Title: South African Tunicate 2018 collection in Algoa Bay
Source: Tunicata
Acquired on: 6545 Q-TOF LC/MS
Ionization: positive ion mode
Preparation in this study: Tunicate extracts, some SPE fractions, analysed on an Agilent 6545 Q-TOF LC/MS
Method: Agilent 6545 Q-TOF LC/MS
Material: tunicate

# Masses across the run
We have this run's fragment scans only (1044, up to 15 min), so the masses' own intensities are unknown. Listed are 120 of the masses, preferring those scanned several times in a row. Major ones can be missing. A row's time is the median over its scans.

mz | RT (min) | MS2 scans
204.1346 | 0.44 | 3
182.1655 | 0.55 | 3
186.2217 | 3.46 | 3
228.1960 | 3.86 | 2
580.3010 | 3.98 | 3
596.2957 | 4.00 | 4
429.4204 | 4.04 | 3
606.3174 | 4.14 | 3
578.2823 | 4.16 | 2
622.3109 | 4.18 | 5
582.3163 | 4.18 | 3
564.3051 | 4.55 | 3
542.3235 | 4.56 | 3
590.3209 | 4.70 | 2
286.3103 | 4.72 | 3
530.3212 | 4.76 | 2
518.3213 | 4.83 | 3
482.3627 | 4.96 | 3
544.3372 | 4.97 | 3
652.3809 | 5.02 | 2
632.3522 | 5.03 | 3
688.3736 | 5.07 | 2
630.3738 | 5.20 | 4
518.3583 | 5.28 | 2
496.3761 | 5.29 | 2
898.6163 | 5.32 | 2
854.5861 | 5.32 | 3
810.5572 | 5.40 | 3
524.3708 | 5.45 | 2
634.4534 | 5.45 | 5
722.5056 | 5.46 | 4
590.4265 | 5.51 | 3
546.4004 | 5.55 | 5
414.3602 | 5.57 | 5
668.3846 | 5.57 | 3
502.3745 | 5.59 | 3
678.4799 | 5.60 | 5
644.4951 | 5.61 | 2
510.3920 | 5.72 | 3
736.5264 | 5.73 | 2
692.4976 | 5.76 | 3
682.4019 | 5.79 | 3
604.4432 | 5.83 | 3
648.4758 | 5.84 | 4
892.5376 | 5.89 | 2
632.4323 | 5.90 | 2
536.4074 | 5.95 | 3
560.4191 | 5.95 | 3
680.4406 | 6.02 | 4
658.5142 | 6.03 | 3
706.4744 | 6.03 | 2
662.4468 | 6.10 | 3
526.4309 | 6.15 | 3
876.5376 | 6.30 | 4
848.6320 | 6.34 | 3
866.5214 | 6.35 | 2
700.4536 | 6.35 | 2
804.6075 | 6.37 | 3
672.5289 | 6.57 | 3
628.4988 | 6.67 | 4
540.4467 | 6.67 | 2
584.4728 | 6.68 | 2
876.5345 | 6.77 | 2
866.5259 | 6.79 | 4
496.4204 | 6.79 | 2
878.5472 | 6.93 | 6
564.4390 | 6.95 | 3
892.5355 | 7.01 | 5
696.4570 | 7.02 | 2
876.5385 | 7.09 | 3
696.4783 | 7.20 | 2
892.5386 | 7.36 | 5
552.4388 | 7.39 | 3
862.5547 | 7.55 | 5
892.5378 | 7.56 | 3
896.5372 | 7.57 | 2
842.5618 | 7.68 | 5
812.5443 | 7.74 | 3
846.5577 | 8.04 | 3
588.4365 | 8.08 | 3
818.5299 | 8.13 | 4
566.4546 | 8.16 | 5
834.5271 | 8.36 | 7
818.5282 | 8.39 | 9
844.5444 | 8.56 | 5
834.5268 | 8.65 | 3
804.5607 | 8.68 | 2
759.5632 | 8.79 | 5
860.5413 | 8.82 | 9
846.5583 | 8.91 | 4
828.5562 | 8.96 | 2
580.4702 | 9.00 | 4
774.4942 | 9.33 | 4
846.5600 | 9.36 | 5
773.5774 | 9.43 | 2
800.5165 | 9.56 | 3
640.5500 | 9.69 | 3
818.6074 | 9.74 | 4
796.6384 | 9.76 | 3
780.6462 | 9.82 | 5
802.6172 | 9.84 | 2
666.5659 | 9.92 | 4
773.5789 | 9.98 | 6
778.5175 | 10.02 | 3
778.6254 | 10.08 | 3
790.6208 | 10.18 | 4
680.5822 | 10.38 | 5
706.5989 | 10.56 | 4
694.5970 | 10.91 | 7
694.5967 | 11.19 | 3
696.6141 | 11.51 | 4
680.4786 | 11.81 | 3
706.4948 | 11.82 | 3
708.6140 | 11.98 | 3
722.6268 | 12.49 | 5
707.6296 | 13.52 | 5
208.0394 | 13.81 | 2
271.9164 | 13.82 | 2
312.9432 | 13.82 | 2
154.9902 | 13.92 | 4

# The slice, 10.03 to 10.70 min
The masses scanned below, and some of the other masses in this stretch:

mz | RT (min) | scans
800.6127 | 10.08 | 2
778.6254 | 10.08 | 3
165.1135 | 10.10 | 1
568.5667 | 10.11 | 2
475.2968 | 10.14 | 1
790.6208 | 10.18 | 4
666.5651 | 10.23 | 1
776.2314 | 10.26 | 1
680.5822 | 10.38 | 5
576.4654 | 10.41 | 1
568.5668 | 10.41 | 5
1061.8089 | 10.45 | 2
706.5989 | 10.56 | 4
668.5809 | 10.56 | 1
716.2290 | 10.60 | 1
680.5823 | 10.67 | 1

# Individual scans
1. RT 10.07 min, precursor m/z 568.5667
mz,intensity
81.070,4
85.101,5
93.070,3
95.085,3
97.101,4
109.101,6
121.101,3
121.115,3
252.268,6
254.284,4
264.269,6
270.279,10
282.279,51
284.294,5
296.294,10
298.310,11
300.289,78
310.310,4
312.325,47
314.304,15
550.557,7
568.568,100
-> Likely the lipid Cer 36:0;O2 (C36H73NO3, [M+H]+). Confidence 0.79.
Peak assignments: 81.070 = C6H9+ | 85.101 = C6H13+ | 93.070 = C7H9+ | 95.085 = C7H11+ | 97.101 = C7H13+ | 109.101 = C8H13+ | 252.268 = C17H34N+ | 254.284 = C17H36N+ | 264.269 = C18H34N+ | 270.279 = C17H36NO+ | 282.279 = C18H36NO+ | 284.294 = C18H38NO+ | 296.294 = C19H38NO+ | 298.310 = C19H40NO+ | 300.289 = C18H38NO2+ | 310.310 = C20H40NO+ | 312.325 = C20H42NO+ | 314.304 = C19H40NO2+ | 550.557 = C36H72NO2+ (loss of H2O) | 568.568 = C36H74NO3+ (precursor)

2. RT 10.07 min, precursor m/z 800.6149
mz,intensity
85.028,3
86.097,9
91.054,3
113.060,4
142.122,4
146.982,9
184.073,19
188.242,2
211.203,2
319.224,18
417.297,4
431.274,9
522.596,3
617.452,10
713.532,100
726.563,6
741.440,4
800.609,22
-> Ion formula probably C45H87NO8P+. A better scan would help confirm this.

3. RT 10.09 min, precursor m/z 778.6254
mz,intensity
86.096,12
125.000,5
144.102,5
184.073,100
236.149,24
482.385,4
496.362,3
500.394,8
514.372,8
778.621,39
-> Fragments with one fitting formula: 144.102 C7H14NO2+, 86.096 C5H12N+. No confident formula. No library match.

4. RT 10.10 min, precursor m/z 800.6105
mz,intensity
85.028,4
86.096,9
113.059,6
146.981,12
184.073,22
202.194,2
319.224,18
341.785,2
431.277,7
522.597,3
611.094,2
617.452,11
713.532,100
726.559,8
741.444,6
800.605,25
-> Fragments with one fitting formula: 113.059 C6H9O2+, 86.096 C5H12N+. No confident formula. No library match.

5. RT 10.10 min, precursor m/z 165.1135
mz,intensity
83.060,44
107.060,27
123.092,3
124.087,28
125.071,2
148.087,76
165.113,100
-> Ion formula C8H13N4+; adduct and structure open. Confidence 1.00.
Peak assignments: 83.060 = C4H7N2+ (loss of C4H6N2) | 107.060 = C6H7N2+ (loss of C2H6N2) | 123.092 = C7H11N2+ (loss of CH2N2) | 124.087 = C6H10N3+ (loss of C2H3N) | 148.087 = C8H10N3+ (loss of NH3) | 165.113 = C8H13N4+ (precursor)

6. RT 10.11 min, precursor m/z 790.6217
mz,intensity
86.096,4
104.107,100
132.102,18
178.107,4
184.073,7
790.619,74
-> Ion formula C47H84NO8+; adduct and structure open. Confidence 0.96. Likely class: Glycerolipids.
Peak assignments: 104.107 = C5H14NO+ | 132.102 = C6H14NO2+ | 790.619 = C47H84NO8+ (precursor)

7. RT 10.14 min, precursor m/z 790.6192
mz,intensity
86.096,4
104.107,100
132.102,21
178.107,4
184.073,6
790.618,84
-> Ion formula C47H84NO8+; adduct and structure open. Confidence 0.96. Likely class: Glycerolipids.
Peak assignments: 104.107 = C5H14NO+ | 132.102 = C6H14NO2+ | 790.618 = C47H84NO8+ (precursor)

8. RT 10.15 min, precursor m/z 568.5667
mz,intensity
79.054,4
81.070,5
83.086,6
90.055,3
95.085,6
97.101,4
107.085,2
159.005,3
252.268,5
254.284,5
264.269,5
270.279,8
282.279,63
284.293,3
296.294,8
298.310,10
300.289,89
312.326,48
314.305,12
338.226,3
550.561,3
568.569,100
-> Likely the lipid Cer 36:0;O2 (C36H73NO3, [M+H]+). Confidence 0.79.
Peak assignments: 79.054 = C6H7+ | 81.070 = C6H9+ | 83.086 = C6H11+ | 95.085 = C7H11+ | 97.101 = C7H13+ | 252.268 = C17H34N+ | 254.284 = C17H36N+ | 264.269 = C18H34N+ | 270.279 = C17H36NO+ | 282.279 = C18H36NO+ | 296.294 = C19H38NO+ | 298.310 = C19H40NO+ | 300.289 = C18H38NO2+ | 312.326 = C20H42NO+ | 314.305 = C19H40NO2+ | 568.569 = C36H74NO3+ (precursor)

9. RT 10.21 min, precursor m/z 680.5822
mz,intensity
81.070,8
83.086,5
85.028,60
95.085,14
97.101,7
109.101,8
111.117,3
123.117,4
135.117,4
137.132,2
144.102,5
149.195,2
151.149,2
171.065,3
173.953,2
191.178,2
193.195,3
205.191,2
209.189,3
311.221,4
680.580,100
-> Ranked ion formulas (unconfirmed): C41H78NO6+, score 0.88. Assuming C41H78NO6+: fragment formulas: 311.221 C18H31O4+, 209.189 C14H25O+, 193.195 C14H25+, 171.065 C8H11O4+, 135.117 C10H15+, 123.117 C9H15+, 111.117 C8H15+, 109.101 C8H13+, 97.101 C7H13+, 95.085 C7H11+, 85.028 C4H5O2+, 83.086 C6H11+, 81.070 C6H9+. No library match.

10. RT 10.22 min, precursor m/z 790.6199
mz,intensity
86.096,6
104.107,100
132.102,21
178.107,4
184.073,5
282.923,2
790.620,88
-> Ion formula C47H84NO8+; adduct and structure open. Confidence 0.96. Likely class: Glycerolipids.
Peak assignments: 86.096 = C5H12N+ | 104.107 = C5H14NO+ | 132.102 = C6H14NO2+ | 790.620 = C47H84NO8+ (precursor)

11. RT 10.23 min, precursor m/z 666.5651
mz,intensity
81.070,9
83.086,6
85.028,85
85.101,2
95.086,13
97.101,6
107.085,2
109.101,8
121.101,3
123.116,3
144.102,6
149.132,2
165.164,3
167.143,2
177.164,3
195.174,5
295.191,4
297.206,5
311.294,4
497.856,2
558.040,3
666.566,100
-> Fragments with one fitting formula: 144.102 C7H14NO2+, 109.101 C8H13+, 97.101 C7H13+, 95.086 C7H11+, 85.028 C4H5O2+, 83.086 C6H11+, 81.070 C6H9+. Ranked ion formulas (unconfirmed): C40H76NO6+, score 0.46. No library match.

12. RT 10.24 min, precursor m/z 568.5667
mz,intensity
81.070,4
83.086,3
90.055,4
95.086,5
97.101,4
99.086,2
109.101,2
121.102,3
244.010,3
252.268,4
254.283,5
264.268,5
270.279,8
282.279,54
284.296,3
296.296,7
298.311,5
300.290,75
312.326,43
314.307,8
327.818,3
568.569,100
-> Likely the lipid Cer 36:0;O2 (C36H73NO3, [M+H]+). Confidence 0.79.
Peak assignments: 81.070 = C6H9+ | 83.086 = C6H11+ | 90.055 = C3H8NO2+ | 95.086 = C7H11+ | 97.101 = C7H13+ | 252.268 = C17H34N+ | 254.283 = C17H36N+ | 264.268 = C18H34N+ | 270.279 = C17H36NO+ | 282.279 = C18H36NO+ | 284.296 = C18H38NO+ | 296.296 = C19H38NO+ | 298.311 = C19H40NO+ | 300.290 = C18H38NO2+ | 312.326 = C20H42NO+ | 568.569 = C36H74NO3+ (precursor)

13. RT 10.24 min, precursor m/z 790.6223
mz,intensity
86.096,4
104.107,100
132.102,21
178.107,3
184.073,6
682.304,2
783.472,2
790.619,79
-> Ion formula C47H84NO8+; adduct and structure open. Confidence 0.96. Likely class: Glycerolipids.
Peak assignments: 104.107 = C5H14NO+ | 132.102 = C6H14NO2+ | 790.619 = C47H84NO8+ (precursor)

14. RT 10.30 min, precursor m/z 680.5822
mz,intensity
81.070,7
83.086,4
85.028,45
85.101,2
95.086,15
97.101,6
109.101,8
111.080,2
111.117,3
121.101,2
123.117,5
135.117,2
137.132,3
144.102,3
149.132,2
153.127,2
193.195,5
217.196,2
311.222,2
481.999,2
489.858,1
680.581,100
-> The ion is best explained as C41H78NO6+.
Peak assignments: 81.070 = C6H9+ | 83.086 = C6H11+ | 85.028 = C4H5O2+ | 95.086 = C7H11+ | 97.101 = C7H13+ | 109.101 = C8H13+ | 111.117 = C8H15+ | 121.101 = C9H13+ | 123.117 = C9H15+ | 135.117 = C10H15+ | 137.132 = C10H17+ | 193.195 = C14H25+ | 217.196 = C16H25+ | 680.581 = C41H78NO6+ (precursor)

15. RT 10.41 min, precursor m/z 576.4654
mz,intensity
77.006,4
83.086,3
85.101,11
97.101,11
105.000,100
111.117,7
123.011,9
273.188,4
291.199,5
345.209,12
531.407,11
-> Ion formula C32H66NO5S+; adduct and structure open. Confidence 0.96. Likely class: Carboxylic acids and derivatives.
Peak assignments: 77.006 = C2H5OS+ | 85.101 = C6H13+ | 97.101 = C7H13+ | 105.000 = C3H5O2S+ | 111.117 = C8H15+ | 123.011 = C3H7O3S+ | 273.188 = C15H29O2S+ | 291.199 = C15H31O3S+ | 531.407 = C30H59O5S+ (loss of C2H7N)

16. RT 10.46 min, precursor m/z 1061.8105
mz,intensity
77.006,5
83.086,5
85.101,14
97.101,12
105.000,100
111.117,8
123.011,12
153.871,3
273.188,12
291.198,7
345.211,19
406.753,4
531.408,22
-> Ion formula probably C60H117O10S2+. Confidence 0.58.
Peak assignments: 77.006 = C2H5OS+ | 83.086 = C6H11+ | 85.101 = C6H13+ | 97.101 = C7H13+ | 105.000 = C3H5O2S+ | 111.117 = C8H15+ | 123.011 = C3H7O3S+ | 273.188 = C15H29O2S+ | 291.198 = C15H31O3S+ | 345.211 = C18H33O4S+

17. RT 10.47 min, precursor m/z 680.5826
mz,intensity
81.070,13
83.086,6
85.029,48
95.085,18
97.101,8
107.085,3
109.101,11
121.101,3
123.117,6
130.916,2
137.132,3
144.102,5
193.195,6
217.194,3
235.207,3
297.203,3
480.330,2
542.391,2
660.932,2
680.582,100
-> Level 4: C41H78NO6+.
Peak assignments: 81.070 = C6H9+ | 83.086 = C6H11+ | 85.029 = C4H5O2+ | 95.085 = C7H11+ | 97.101 = C7H13+ | 107.085 = C8H11+ | 109.101 = C8H13+ | 121.101 = C9H13+ | 123.117 = C9H15+ | 137.132 = C10H17+ | 193.195 = C14H25+ | 217.194 = C16H25+ | 680.582 = C41H78NO6+ (precursor)

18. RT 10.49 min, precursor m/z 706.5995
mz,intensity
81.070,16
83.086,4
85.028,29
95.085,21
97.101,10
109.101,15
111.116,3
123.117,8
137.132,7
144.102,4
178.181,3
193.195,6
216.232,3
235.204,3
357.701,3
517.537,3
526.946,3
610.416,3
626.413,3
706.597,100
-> Ion formula probably C43H80NO6+. Confidence 0.60.
Peak assignments: 81.070 = C6H9+ | 83.086 = C6H11+ | 85.028 = C4H5O2+ | 95.085 = C7H11+ | 97.101 = C7H13+ | 109.101 = C8H13+ | 111.116 = C8H15+ | 123.117 = C9H15+ | 137.132 = C10H17+ | 144.102 = C7H14NO2+ | 193.195 = C14H25+ | 216.232 = C13H30NO+ | 706.597 = C43H80NO6+ (precursor)

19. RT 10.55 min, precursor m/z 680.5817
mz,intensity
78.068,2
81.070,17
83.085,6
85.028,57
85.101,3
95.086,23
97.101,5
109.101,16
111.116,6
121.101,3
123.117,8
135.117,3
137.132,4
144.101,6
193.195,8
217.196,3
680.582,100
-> Ranked ion formulas (unconfirmed): C41H78NO6+, score 0.89. Assuming C41H78NO6+: assigned ions: 217.196 C16H25+, 193.195 C14H25+, 137.132 C10H17+, 135.117 C10H15+, 123.117 C9H15+, 121.101 C9H13+, 111.116 C8H15+, 109.101 C8H13+, 97.101 C7H13+, 95.086 C7H11+, 85.101 C6H13+, 85.028 C4H5O2+, 83.085 C6H11+, 81.070 C6H9+. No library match.

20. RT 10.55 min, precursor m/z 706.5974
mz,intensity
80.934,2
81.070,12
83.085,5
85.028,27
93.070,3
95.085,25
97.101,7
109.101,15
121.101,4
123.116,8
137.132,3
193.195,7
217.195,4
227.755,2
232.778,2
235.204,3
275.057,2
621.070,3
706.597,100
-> Ion formula probably C43H80NO6+. Confidence 0.60.
Peak assignments: 81.070 = C6H9+ | 83.085 = C6H11+ | 85.028 = C4H5O2+ | 93.070 = C7H9+ | 95.085 = C7H11+ | 97.101 = C7H13+ | 109.101 = C8H13+ | 121.101 = C9H13+ | 123.116 = C9H15+ | 137.132 = C10H17+ | 193.195 = C14H25+ | 217.195 = C16H25+ | 706.597 = C43H80NO6+ (precursor)

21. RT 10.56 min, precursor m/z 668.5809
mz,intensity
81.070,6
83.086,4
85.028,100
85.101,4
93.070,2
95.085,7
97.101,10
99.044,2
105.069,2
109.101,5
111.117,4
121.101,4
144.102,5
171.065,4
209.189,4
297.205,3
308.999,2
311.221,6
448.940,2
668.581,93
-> Ranked ion formulas (unconfirmed): C40H78NO6+, score 0.62. Assuming C40H78NO6+: fragments: 311.221 C18H31O4+, 171.065 C8H11O4+, 121.101 C9H13+, 109.101 C8H13+, 97.101 C7H13+, 95.085 C7H11+, 85.028 C4H5O2+, 83.086 C6H11+, 81.070 C6H9+. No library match.

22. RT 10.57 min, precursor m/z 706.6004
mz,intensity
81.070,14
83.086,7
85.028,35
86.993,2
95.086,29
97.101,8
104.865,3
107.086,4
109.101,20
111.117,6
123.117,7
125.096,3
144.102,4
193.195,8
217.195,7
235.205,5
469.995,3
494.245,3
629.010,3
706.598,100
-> Ion formula probably C43H80NO6+. Confidence 0.60.
Peak assignments: 81.070 = C6H9+ | 83.086 = C6H11+ | 85.028 = C4H5O2+ | 95.086 = C7H11+ | 97.101 = C7H13+ | 107.086 = C8H11+ | 109.101 = C8H13+ | 111.117 = C8H15+ | 123.117 = C9H15+ | 125.096 = C8H13O+ | 144.102 = C7H14NO2+ | 193.195 = C14H25+ | 217.195 = C16H25+ | 235.205 = C16H27O+ | 706.598 = C43H80NO6+ (precursor)

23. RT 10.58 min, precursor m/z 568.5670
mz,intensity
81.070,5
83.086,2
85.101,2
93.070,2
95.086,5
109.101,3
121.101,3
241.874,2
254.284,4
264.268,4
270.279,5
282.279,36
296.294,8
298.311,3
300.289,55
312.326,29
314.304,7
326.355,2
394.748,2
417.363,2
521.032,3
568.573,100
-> Ranked ion formulas (unconfirmed): C36H74NO3+, score 0.86. If right, neutral C36H73NO3, [M+H]+. Assuming C36H74NO3+: fragment formulas: 314.304 C19H40NO2+, 312.326 C20H42NO+, 300.289 C18H38NO2+, 298.311 C19H40NO+, 296.294 C19H38NO+, 282.279 C18H36NO+, 270.279 C17H36NO+, 264.268 C18H34N+, 254.284 C17H36N+, 121.101 C9H13+, 109.101 C8H13+, 95.086 C7H11+, 93.070 C7H9+, 85.101 C6H13+, 83.086 C6H11+, 81.070 C6H9+. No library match.

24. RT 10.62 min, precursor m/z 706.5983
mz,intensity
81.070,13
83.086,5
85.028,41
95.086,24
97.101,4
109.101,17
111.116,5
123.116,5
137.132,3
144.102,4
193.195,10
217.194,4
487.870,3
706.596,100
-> Ion formula probably C43H80NO6+. Confidence 0.60.
Peak assignments: 81.070 = C6H9+ | 83.086 = C6H11+ | 85.028 = C4H5O2+ | 95.086 = C7H11+ | 97.101 = C7H13+ | 109.101 = C8H13+ | 111.116 = C8H15+ | 123.116 = C9H15+ | 137.132 = C10H17+ | 144.102 = C7H14NO2+ | 193.195 = C14H25+ | 217.194 = C16H25+ | 706.596 = C43H80NO6+ (precursor)

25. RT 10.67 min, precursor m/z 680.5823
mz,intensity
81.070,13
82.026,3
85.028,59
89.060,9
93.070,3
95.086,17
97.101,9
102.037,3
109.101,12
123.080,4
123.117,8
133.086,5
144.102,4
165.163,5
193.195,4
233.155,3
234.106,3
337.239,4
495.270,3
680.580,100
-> Formula only (level 4): ion C41H78NO6+; adduct uncertain.
Peak assignments: 81.070 = C6H9+ | 85.028 = C4H5O2+ | 93.070 = C7H9+ | 95.086 = C7H11+ | 97.101 = C7H13+ | 109.101 = C8H13+ | 123.080 = C8H11O+ | 123.117 = C9H15+ | 165.163 = C12H21+ | 193.195 = C14H25+ | 680.580 = C41H78NO6+ (precursor)

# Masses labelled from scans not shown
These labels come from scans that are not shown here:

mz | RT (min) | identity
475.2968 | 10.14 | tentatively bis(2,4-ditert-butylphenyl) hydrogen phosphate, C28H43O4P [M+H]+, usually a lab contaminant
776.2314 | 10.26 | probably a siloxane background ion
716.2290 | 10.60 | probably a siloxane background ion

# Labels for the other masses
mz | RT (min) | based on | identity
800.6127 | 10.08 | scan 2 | tentatively C45H87NO8P+
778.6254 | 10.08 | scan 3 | unknown
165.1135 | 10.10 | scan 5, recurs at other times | C8H13N4+ (perhaps background, or a peak's tail)
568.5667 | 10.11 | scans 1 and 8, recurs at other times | likely Cer 36:0;O2, C36H73NO3 [M+H]+ (perhaps background, or a peak's tail)
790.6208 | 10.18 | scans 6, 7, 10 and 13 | C47H84NO8+
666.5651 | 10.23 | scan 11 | unknown
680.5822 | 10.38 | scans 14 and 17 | C41H78NO6+
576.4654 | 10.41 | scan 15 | C32H66NO5S+
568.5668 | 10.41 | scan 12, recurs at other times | likely Cer 36:0;O2, C36H73NO3 [M+H]+ (perhaps background, or a peak's tail)
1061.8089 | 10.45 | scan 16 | tentatively C60H117O10S2+
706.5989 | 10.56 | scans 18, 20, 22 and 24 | tentatively C43H80NO6+
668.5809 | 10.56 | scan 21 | unknown
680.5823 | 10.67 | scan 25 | C41H78NO6+